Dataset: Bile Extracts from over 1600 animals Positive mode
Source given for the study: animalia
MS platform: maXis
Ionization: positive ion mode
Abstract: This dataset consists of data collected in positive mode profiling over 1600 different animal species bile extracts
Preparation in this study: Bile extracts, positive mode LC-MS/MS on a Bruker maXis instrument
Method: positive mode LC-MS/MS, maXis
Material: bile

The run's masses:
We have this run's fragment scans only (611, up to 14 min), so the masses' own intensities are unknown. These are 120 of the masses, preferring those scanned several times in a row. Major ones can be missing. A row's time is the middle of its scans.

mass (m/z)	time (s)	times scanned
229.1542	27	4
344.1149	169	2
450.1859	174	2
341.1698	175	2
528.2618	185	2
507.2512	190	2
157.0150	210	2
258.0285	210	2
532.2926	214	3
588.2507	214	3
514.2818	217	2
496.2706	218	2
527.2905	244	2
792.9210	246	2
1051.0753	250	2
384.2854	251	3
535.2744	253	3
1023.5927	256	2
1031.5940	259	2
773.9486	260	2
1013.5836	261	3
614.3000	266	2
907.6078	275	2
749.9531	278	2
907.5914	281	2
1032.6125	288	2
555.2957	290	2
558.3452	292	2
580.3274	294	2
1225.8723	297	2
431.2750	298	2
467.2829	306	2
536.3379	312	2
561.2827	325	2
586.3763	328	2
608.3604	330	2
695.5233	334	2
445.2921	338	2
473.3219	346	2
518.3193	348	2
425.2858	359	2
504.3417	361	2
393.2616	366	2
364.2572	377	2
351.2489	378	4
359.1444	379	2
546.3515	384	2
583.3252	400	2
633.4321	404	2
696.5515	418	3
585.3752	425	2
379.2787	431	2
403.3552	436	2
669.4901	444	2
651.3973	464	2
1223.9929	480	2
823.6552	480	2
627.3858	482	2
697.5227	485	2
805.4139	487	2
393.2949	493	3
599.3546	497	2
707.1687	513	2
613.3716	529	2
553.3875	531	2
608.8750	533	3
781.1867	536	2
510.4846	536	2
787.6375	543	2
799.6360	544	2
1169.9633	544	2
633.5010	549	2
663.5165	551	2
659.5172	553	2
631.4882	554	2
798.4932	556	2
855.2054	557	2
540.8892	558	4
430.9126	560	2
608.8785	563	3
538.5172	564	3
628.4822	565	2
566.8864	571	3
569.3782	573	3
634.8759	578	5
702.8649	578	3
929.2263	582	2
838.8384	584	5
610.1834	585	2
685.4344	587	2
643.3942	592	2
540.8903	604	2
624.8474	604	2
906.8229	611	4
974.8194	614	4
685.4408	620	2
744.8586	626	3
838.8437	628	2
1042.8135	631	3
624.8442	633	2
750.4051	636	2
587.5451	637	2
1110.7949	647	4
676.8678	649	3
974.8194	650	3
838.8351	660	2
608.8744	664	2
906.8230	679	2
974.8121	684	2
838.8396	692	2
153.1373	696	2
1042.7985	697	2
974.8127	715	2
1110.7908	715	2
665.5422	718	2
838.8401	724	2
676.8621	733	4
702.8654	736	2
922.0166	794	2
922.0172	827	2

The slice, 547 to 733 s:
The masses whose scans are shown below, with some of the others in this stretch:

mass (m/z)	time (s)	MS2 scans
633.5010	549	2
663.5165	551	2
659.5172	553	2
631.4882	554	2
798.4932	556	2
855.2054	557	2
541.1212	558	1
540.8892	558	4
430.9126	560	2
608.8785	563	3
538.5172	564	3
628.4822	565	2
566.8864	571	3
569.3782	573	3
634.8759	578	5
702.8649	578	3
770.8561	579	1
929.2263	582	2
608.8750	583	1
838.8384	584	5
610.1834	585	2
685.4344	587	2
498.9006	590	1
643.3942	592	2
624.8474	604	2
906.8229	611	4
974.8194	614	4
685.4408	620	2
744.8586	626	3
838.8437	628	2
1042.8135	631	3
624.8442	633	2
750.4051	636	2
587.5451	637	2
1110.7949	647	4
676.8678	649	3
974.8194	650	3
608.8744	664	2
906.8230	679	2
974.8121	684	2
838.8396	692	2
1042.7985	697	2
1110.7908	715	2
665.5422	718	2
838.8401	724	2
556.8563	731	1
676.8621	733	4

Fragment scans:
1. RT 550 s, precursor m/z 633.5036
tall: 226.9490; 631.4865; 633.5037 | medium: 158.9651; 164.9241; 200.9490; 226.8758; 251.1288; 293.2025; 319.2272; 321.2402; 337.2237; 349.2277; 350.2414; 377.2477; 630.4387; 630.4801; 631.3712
Ion formula probably C37H70NaO6+. This scan alone may not settle the call.

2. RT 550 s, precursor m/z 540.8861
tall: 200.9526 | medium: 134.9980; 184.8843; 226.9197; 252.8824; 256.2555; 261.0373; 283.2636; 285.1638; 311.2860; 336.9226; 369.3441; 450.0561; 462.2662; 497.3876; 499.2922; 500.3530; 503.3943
Reads as inorganic or metal-containing ion. This scan alone may not settle the call.

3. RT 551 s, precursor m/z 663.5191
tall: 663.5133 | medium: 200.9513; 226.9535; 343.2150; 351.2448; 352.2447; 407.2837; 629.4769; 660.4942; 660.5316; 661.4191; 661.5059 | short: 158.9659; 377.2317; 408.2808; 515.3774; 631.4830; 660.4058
Ion formula probably C38H72NaO7+. This scan alone may not settle the call.

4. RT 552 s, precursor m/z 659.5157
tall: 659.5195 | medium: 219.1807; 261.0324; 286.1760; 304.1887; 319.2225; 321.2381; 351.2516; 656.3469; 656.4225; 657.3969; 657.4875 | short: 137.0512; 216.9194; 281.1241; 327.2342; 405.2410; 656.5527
Ion formula probably C39H72NaO6+. This scan alone may not settle the call.

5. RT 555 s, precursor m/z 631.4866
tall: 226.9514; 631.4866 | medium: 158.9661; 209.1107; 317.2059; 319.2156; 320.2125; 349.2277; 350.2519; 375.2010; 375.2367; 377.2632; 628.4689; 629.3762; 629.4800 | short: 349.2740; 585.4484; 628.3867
Composition C37H68NaO6+; not identified further. This scan alone may not settle the call.

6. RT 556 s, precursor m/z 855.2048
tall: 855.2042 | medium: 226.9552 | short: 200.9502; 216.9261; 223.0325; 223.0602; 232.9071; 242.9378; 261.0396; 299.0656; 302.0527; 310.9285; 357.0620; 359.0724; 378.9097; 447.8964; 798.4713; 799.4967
Ion formula probably C42H40NaO18+. This scan alone may not settle the call.

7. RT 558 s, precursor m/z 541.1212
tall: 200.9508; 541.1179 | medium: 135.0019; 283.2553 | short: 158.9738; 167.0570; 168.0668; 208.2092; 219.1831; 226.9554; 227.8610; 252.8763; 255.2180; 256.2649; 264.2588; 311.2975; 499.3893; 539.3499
Reads as siloxane background ion. This scan alone may not settle the call.

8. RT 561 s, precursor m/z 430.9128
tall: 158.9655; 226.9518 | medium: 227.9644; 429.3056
Reads as salt cluster ion.

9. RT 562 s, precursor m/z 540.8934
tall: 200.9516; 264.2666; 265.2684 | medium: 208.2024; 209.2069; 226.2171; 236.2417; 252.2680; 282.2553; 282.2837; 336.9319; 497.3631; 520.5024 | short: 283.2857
Reads as inorganic or metal-containing ion. This scan alone may not settle the call.

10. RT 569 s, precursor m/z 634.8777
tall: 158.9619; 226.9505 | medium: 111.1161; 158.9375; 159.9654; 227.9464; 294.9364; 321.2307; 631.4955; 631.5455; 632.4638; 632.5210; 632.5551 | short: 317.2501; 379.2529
Reads as salt cluster ion. This scan alone may not settle the call.

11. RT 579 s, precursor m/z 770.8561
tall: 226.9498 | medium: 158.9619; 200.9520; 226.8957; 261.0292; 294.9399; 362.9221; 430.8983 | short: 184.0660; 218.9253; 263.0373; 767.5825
Reads as salt cluster ion.

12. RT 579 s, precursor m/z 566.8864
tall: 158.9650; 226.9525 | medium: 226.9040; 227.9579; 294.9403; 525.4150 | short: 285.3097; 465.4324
Reads as salt cluster ion.

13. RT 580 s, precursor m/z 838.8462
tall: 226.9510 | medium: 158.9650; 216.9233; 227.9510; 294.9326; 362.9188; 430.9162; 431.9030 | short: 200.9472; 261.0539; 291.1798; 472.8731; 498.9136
Reads as salt cluster ion (C12H8O20F6Na11+).

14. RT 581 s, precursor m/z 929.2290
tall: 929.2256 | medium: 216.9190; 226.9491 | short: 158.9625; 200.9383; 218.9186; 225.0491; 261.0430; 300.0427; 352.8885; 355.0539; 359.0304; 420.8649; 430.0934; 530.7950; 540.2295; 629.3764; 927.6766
Reads as siloxane background ion. This scan alone may not settle the call.

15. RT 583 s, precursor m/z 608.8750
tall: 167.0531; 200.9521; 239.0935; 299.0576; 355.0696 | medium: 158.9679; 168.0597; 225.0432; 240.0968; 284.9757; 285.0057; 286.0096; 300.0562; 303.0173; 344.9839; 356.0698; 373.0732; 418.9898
Reads as salt cluster ion (C7H9N2O18Na7K+).

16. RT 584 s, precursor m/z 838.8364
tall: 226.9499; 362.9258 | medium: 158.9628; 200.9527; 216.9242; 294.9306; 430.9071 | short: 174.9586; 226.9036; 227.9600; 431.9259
Reads as salt cluster ion.

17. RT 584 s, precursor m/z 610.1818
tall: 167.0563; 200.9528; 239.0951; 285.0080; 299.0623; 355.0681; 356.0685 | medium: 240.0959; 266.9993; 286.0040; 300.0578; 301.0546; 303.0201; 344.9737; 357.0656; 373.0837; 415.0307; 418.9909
Reads as siloxane background ion. This scan alone may not settle the call.

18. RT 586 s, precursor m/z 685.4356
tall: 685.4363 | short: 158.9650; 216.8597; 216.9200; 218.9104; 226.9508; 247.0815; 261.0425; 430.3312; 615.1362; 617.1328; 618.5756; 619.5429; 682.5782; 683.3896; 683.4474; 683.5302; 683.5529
Composition C42H63NaO4P+; not identified further. This ion alone may not settle the call.

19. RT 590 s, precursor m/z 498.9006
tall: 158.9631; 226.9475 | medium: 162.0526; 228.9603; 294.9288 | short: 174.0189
Reads as salt cluster ion.

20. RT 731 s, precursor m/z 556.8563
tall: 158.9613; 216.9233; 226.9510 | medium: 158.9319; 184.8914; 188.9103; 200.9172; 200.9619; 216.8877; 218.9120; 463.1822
Reads as inorganic or metal-containing ion.

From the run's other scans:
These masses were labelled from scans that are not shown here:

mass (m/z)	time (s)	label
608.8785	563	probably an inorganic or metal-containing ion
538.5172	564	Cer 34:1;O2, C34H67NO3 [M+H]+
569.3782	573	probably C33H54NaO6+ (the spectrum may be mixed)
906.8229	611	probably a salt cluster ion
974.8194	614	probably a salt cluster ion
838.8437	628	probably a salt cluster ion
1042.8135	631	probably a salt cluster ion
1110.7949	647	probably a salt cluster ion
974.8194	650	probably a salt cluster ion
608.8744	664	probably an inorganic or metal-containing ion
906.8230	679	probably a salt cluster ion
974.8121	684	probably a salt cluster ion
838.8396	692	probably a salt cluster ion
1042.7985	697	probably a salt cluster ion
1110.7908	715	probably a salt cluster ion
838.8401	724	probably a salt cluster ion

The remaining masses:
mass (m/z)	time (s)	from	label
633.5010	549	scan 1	tentatively C37H70NaO6+
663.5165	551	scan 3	tentatively C38H72NaO7+
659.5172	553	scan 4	tentatively C39H72NaO6+
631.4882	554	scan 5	probably C37H68NaO6+
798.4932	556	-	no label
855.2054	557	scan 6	tentatively C42H40NaO18+
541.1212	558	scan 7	probably a siloxane background ion
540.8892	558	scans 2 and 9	probably an inorganic or metal-containing ion
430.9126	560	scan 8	probably a salt cluster ion
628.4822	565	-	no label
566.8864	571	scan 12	probably a salt cluster ion
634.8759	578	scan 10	probably a salt cluster ion
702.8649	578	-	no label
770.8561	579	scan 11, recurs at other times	probably a salt cluster ion (perhaps background, or a peak's tail)
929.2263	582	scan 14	probably a siloxane background ion
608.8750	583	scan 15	probably a salt cluster ion
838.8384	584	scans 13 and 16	probably a salt cluster ion
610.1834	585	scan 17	probably a siloxane background ion
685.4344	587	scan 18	probably C42H63NaO4P+
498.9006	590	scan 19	probably a salt cluster ion
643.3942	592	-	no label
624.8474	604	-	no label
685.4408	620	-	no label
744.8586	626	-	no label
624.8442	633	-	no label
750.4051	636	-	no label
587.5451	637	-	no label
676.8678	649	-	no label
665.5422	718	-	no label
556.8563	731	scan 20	probably an inorganic or metal-containing ion
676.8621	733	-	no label